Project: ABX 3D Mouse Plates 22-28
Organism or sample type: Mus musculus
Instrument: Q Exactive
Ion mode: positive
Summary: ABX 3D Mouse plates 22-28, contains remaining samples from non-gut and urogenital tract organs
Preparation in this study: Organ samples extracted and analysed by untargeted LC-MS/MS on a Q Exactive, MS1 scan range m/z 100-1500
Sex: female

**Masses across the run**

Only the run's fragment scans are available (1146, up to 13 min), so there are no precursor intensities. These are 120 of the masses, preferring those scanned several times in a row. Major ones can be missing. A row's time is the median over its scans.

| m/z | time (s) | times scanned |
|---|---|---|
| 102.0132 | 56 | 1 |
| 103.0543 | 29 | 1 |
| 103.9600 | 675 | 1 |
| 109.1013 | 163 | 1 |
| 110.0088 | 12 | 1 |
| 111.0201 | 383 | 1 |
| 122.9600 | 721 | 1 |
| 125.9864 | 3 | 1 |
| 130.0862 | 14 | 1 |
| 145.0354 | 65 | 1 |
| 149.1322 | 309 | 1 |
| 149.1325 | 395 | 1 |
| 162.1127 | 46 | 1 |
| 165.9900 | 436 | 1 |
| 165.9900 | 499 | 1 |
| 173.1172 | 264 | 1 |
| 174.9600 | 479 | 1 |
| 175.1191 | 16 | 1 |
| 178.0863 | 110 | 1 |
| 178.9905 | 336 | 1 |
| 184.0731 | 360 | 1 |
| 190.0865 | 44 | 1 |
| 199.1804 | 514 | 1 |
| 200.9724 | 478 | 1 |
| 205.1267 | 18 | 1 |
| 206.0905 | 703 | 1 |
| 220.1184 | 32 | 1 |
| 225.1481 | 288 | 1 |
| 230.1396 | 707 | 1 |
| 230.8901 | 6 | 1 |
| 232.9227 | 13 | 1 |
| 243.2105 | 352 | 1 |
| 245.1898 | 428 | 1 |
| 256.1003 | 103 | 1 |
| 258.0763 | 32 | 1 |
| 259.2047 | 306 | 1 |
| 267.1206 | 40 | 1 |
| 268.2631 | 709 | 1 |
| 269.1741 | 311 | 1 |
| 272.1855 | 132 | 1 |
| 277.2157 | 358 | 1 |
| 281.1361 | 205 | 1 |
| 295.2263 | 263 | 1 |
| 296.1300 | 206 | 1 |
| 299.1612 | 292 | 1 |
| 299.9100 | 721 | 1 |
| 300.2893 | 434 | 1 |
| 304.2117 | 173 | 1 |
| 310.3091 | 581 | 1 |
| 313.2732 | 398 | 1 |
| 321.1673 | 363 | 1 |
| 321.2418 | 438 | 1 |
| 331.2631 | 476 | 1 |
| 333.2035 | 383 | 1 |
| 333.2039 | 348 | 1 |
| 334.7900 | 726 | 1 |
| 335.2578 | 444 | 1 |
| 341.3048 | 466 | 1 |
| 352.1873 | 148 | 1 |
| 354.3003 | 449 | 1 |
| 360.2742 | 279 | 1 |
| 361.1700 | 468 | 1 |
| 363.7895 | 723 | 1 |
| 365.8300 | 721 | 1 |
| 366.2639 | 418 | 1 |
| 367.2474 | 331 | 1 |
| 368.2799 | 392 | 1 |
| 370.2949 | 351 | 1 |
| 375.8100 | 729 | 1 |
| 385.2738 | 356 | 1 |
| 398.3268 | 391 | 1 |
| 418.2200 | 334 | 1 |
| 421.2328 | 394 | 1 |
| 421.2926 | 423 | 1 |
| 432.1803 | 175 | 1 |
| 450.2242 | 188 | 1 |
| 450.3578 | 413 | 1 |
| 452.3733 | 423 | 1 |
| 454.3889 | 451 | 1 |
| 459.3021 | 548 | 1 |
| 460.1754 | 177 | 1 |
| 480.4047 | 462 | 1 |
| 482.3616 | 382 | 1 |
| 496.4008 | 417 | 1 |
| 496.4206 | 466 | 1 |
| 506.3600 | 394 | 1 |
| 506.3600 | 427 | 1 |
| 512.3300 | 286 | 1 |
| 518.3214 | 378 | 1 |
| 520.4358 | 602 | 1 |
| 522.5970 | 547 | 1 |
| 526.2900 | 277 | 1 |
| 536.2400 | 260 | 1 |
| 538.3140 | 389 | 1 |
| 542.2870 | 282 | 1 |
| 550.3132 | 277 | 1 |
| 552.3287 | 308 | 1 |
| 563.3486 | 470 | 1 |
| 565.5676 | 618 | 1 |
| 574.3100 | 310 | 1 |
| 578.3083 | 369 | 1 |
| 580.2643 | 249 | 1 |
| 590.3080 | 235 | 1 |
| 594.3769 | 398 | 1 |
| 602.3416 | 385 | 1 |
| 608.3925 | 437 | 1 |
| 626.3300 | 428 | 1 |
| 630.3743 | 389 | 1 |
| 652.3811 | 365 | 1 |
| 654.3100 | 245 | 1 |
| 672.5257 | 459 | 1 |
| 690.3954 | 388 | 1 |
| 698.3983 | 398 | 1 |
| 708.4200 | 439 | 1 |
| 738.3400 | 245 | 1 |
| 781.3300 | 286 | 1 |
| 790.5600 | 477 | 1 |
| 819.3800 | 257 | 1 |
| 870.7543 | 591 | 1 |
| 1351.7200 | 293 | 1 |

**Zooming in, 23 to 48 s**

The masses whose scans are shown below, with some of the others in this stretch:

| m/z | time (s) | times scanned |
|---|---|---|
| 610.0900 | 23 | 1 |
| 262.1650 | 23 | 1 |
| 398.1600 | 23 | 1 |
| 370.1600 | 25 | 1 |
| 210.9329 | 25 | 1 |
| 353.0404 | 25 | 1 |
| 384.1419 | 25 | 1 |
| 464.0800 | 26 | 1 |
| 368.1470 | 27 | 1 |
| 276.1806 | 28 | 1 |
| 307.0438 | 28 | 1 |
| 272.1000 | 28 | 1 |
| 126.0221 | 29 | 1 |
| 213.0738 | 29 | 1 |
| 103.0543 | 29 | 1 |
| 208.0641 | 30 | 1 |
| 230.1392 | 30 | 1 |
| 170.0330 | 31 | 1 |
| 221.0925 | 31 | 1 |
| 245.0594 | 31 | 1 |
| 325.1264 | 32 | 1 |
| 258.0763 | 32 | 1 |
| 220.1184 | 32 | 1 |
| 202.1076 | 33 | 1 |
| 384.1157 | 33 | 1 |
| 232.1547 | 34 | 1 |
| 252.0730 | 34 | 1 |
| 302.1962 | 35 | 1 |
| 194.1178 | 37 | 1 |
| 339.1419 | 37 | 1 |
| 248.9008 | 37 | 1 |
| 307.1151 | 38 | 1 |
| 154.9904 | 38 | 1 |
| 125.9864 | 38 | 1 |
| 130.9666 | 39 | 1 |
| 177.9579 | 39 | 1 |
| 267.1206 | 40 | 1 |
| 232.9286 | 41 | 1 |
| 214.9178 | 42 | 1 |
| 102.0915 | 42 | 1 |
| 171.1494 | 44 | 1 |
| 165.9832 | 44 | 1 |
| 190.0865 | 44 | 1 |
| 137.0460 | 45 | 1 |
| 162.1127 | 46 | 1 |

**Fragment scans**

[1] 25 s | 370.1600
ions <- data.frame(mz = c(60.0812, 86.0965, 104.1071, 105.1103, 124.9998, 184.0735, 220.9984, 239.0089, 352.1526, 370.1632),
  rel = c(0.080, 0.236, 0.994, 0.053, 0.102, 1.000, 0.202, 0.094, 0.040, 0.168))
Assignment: Tentatively the lipid LPC 6:1;O (C14H28NO8P, [M+H]+).
Annotated peaks: 370.1632 = precursor; 352.1526 = C14H27NO7P+ (loss of H2O); 184.0735 = C5H15NO4P+; 124.9998 = C2H6O4P+; 104.1071 = C5H14NO+; 86.0965 = C5H12N+; 60.0812 = C3H10N+

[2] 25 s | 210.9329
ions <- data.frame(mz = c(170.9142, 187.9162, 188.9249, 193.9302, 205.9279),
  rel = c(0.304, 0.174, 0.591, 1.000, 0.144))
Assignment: Likely inorganic or metal-containing ion.

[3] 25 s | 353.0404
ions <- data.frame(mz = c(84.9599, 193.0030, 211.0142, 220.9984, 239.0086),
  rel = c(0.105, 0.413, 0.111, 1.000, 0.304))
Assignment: Mass differences fit C5H8O4 to 220.9984. Ranked ion formulas (unconfirmed): C12H14N2NaO7S+, score 0.11. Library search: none.

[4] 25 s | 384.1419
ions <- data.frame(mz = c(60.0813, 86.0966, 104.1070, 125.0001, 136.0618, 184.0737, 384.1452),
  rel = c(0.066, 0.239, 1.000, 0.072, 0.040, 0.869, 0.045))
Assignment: Tentatively the lipid LPC 6:2;O2 (C14H26NO9P, [M+H]+).
Annotated peaks: 384.1452 = precursor; 184.0737 = C5H15NO4P+; 125.0001 = C2H6O4P+; 104.1070 = C5H14NO+; 86.0966 = C5H12N+; 60.0813 = C3H10N+

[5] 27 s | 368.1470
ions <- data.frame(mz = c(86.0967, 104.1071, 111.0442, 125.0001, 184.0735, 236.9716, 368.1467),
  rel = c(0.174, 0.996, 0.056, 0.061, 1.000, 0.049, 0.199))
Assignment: Fragments with one fitting formula: 111.0442 C6H7O2+, 104.1071 C5H14NO+, 86.0967 C5H12N+. Commonly read as 104.1071 (choline), though other structures fit. Ranked ion formulas (unconfirmed): C19H23NNaO5+, score 0.11. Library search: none.

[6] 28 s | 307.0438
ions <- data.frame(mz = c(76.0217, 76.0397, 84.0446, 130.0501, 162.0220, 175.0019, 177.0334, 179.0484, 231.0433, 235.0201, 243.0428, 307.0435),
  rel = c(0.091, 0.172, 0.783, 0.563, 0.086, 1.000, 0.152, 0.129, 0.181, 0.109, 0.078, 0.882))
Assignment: Likely Inosine, O=c1nc[nH]c2c1ncn2C1OC(CO)C(O)C1O (C10H12N4O5, [M+K]+). Class: Purine nucleosides. Another ion of the same compound would help confirm this.
Annotated peaks: 307.0435 = precursor; 175.0019 = C5H4KN4O+; 130.0501 = C5H8NO3+; 84.0446 = C4H6NO+; 76.0397 = C2H6NO2+

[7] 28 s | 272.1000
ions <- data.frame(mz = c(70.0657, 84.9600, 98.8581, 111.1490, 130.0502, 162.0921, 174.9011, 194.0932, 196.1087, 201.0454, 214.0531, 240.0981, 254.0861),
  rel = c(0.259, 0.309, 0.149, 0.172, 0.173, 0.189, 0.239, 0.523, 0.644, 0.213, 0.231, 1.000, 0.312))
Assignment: Fragments with one fitting formula: 130.0502 C5H8NO3+, 70.0657 C4H8N+. Commonly read as 70.0657 (proline immonium), though other structures fit. No confident formula. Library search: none.

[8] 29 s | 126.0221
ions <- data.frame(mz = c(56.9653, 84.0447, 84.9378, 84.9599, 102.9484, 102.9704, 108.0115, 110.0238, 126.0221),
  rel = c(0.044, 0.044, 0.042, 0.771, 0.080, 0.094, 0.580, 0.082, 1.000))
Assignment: Taurine, NCCS(=O)(=O)O; C2H7NO3S, [M+H]+. No standard was run.

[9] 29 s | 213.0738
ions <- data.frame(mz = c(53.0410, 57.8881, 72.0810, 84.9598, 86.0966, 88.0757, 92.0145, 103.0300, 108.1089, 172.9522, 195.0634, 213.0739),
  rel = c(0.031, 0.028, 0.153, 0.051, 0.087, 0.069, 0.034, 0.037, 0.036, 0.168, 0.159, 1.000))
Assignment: Mass differences fit H2O to 195.0634. No confident formula. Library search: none.

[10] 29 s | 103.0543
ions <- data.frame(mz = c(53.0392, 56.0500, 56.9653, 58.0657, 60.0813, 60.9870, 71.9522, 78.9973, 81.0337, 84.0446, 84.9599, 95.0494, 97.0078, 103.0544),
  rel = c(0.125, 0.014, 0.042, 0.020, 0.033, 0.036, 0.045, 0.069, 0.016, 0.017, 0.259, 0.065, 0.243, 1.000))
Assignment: The ion is C8H7+. This scan alone may not settle the call.

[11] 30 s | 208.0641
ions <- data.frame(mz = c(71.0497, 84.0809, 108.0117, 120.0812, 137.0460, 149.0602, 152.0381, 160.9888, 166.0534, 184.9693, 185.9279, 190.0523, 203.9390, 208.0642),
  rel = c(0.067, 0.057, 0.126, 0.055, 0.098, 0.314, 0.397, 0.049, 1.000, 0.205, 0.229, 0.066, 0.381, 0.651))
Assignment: Mass differences fit C2H2O to 166.0534. Fragments with one fitting formula: 120.0812 C8H10N+, 84.0809 C5H10N+, 71.0497 C4H7O+. No confident formula. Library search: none.

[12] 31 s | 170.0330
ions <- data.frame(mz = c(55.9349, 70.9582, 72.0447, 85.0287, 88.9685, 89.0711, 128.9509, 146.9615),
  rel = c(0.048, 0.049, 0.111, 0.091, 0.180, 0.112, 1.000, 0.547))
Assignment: Likely inorganic or metal-containing ion.

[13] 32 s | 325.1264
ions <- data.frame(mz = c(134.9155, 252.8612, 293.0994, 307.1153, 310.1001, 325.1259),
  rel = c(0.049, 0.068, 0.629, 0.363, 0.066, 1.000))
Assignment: Tentative composition C14H22NaO7+.
Annotated peaks: 325.1259 = precursor; 307.1153 = C14H20NaO6+ (loss of H2O); 293.0994 = C13H18NaO6+ (loss of CH4O)

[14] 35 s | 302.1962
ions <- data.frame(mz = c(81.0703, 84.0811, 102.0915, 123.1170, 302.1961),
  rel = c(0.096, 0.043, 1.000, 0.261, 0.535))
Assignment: [M+H]+ of C15H27NO5; best candidate, uncertain: CC1(C)CC(OC(=O)CCC(=O)O)CC(C)(C)N1CCO.
Chance of each structure for C15H27NO5 [M+H]+: CC1(C)CC(OC(=O)CCC(=O)O)CC(C)(C)N1CCO (65%); CC1(C)CC(O)CC(C)(C)N1CCOC(=O)CCC(=O)O (5%); CCON1C(C)(C)CC(OC(=O)CCC(=O)O)CC1(C)C (4%); CC(O)N1C(C)(C)CC(OC(=O)CCC(=O)O)CC1(C)C (3%); not listed (23%)
Annotated peaks: 302.1961 = precursor; 123.1170 = C9H15+; 102.0915 = C5H12NO+; 84.0811 = C5H10N+; 81.0703 = C6H9+

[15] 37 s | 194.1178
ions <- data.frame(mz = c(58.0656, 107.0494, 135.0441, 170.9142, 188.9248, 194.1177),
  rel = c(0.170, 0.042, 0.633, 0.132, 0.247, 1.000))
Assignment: [M]+ of C11H16NO2; a weak lead is (4-carboxyphenyl)methyl-trimethylazanium, C[N+](C)(C)Cc1ccc(C(=O)O)cc1 or something close to it.
Chance of each structure for C11H16NO2 [M]+: (4-carboxyphenyl)methyl-trimethylazanium, C[N+](C)(C)Cc1ccc(C(=O)O)cc1 (39%); (3-carboxyphenyl)methyl-trimethylazanium, C[N+](C)(C)Cc1cccc(C(=O)O)c1 (3%); not listed (58%)
Annotated peaks: 194.1177 = precursor; 135.0441 = C8H7O2+ (loss of C3H9N); 107.0494 = C7H7O+ (loss of C4H9NO); 58.0656 = C3H8N+

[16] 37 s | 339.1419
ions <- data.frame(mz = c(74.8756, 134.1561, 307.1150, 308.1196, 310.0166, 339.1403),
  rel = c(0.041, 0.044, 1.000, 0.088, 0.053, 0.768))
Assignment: Tentative composition C15H24NaO7+. This scan alone may not settle the call.
Annotated peaks: 339.1403 = precursor; 307.1150 = C14H20NaO6+ (loss of CH4O)

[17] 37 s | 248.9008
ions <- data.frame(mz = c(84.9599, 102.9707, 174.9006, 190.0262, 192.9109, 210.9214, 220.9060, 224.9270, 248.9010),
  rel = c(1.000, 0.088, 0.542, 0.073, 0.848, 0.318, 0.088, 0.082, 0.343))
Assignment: Likely inorganic or metal-containing ion.

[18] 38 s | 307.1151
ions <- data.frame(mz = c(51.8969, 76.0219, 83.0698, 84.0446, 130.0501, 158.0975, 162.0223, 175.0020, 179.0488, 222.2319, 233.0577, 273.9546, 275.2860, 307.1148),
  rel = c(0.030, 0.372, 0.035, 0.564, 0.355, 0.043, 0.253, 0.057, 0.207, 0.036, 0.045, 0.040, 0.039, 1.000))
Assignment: Fragments with one fitting formula: 130.0501 C5H8NO3+, 84.0446 C4H6NO+. Commonly read as 84.0446 (glutamate or glutamine fragment), though other structures fit. No confident formula. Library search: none.

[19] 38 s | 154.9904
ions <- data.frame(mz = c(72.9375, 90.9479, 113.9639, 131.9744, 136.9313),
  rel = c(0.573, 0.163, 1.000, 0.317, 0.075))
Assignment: Likely inorganic or metal-containing ion.

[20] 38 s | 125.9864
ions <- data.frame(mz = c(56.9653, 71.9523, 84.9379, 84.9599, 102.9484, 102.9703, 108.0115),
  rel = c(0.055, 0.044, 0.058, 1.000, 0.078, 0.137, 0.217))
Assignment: Likely inorganic or metal-containing ion.

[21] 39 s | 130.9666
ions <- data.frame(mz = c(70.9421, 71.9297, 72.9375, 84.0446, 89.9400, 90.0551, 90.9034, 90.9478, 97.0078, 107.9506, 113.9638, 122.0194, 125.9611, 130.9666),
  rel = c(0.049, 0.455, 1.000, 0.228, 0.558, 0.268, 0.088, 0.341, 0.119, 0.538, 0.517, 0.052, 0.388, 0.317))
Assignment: Likely inorganic or metal-containing ion.

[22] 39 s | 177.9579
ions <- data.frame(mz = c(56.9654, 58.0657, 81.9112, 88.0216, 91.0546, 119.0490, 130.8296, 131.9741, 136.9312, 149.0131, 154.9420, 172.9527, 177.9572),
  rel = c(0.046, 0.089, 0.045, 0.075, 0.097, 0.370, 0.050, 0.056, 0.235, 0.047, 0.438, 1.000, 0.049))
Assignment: Likely inorganic or metal-containing ion.

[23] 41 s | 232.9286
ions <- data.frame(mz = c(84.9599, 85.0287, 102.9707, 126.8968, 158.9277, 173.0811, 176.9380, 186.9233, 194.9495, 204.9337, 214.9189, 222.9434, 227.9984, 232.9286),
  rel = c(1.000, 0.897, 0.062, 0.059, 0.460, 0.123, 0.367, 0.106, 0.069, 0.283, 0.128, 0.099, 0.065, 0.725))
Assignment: Likely inorganic or metal-containing ion.

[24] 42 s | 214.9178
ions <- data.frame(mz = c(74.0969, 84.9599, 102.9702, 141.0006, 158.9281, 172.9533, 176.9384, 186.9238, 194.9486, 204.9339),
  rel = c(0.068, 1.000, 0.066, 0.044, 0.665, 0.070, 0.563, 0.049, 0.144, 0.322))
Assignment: Likely inorganic or metal-containing ion.

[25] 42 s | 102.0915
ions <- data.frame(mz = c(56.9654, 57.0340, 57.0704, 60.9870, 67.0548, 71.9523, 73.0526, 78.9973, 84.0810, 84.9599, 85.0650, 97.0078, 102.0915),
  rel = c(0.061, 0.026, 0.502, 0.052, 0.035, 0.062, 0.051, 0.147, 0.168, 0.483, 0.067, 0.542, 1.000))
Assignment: The ion is C5H12NO+.

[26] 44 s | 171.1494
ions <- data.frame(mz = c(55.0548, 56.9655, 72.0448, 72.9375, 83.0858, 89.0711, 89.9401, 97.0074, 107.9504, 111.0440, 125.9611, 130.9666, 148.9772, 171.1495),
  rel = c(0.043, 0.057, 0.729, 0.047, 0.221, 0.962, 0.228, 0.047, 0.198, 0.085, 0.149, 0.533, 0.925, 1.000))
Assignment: [M+H]+ of C9H18N2O; best candidate, uncertain: 3-Cyclohexyl-1,1-dimethylurea, CN(C)C(=O)NC1CCCCC1.

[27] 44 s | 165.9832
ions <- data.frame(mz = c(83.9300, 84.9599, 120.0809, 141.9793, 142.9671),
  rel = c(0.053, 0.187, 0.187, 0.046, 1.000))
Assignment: Likely inorganic or metal-containing ion.

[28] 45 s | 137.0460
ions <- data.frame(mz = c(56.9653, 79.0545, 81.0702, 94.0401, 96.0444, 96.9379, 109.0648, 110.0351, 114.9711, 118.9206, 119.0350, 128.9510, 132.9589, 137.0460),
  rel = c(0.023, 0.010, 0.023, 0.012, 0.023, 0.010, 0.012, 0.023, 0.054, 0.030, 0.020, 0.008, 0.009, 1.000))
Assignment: Likely formula C5H4N4O ([M+H]+, ion C5H5N4O+).

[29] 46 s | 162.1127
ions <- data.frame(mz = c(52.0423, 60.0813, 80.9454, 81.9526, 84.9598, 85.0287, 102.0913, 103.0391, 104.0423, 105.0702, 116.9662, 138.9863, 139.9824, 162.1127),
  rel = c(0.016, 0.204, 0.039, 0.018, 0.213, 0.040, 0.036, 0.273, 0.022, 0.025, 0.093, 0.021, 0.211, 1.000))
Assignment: The ion is C7H16NO3+.

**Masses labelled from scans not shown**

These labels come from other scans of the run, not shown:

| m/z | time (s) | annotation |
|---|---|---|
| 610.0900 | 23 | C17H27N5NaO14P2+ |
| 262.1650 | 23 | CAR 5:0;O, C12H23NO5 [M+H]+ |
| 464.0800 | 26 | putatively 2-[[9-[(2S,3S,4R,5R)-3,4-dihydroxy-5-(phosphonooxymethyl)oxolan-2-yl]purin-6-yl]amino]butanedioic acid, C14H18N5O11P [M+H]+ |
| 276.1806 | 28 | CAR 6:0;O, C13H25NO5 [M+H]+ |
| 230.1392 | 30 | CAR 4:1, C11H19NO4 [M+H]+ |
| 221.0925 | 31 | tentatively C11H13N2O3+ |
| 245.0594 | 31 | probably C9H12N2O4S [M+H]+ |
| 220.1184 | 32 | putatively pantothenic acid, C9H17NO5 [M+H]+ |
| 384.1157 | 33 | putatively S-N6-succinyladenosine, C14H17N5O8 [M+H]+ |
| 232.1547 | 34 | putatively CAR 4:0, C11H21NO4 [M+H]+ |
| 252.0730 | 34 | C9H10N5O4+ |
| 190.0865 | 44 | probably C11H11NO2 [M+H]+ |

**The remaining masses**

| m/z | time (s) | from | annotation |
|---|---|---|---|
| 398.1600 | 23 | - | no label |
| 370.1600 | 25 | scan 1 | tentatively LPC 6:1;O, C14H28NO8P [M+H]+ |
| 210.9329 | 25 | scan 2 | probably an inorganic or metal-containing ion |
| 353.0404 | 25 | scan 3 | no label |
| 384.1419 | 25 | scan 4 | tentatively LPC 6:2;O2, C14H26NO9P [M+H]+ |
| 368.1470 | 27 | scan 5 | no label |
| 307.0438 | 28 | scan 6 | likely Inosine, C10H12N4O5 [M+K]+ |
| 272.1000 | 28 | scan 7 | no label |
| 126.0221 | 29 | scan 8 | likely Taurine, C2H7NO3S [M+H]+ |
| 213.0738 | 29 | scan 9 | no label |
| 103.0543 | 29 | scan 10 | probably C8H7+ |
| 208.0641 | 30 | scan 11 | no label |
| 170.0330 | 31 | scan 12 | probably an inorganic or metal-containing ion |
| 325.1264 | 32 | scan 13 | tentatively C14H22NaO7+ |
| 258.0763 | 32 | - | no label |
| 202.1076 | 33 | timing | probably [M+H-H2O]+ of the molecule that gives 220.1184 (putatively pantothenic acid) |
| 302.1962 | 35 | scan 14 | tentatively CC1(C)CC(OC(=O)CCC(=O)O)CC(C)(C)N1CCO, C15H27NO5 [M+H]+, usually a lab contaminant |
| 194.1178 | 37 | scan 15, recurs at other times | tentatively (4-carboxyphenyl)methyl-trimethylazanium or an isomer, C11H16NO2 [M]+, usually a lab contaminant (perhaps background, or a peak's tail) |
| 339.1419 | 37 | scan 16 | tentatively C15H24NaO7+ |
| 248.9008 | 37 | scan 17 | probably an inorganic or metal-containing ion |
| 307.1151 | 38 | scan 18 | no label |
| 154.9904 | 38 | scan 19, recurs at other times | probably an inorganic or metal-containing ion (perhaps background, or a peak's tail) |
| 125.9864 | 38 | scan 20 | probably an inorganic or metal-containing ion |
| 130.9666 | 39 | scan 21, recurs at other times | probably an inorganic or metal-containing ion (perhaps background, or a peak's tail) |
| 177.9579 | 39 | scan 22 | probably an inorganic or metal-containing ion |
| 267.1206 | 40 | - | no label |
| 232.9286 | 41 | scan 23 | probably an inorganic or metal-containing ion |
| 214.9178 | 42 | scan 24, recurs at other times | probably an inorganic or metal-containing ion (perhaps background, or a peak's tail) |
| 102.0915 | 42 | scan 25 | probably C5H12NO+ |
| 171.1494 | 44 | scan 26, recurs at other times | tentatively 3-Cyclohexyl-1,1-dimethylurea, C9H18N2O [M+H]+ (perhaps background, or a peak's tail) |
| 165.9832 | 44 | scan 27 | probably an inorganic or metal-containing ion |
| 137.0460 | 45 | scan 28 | probably C5H4N4O [M+H]+ |
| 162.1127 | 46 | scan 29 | probably C7H16NO3+ |

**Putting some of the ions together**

- At 32 s, 2 masses probably come from one molecule, putatively pantothenic acid (C9H17NO5): 220.1184 [M+H]+ and 202.1076 [M+H-H2O]+.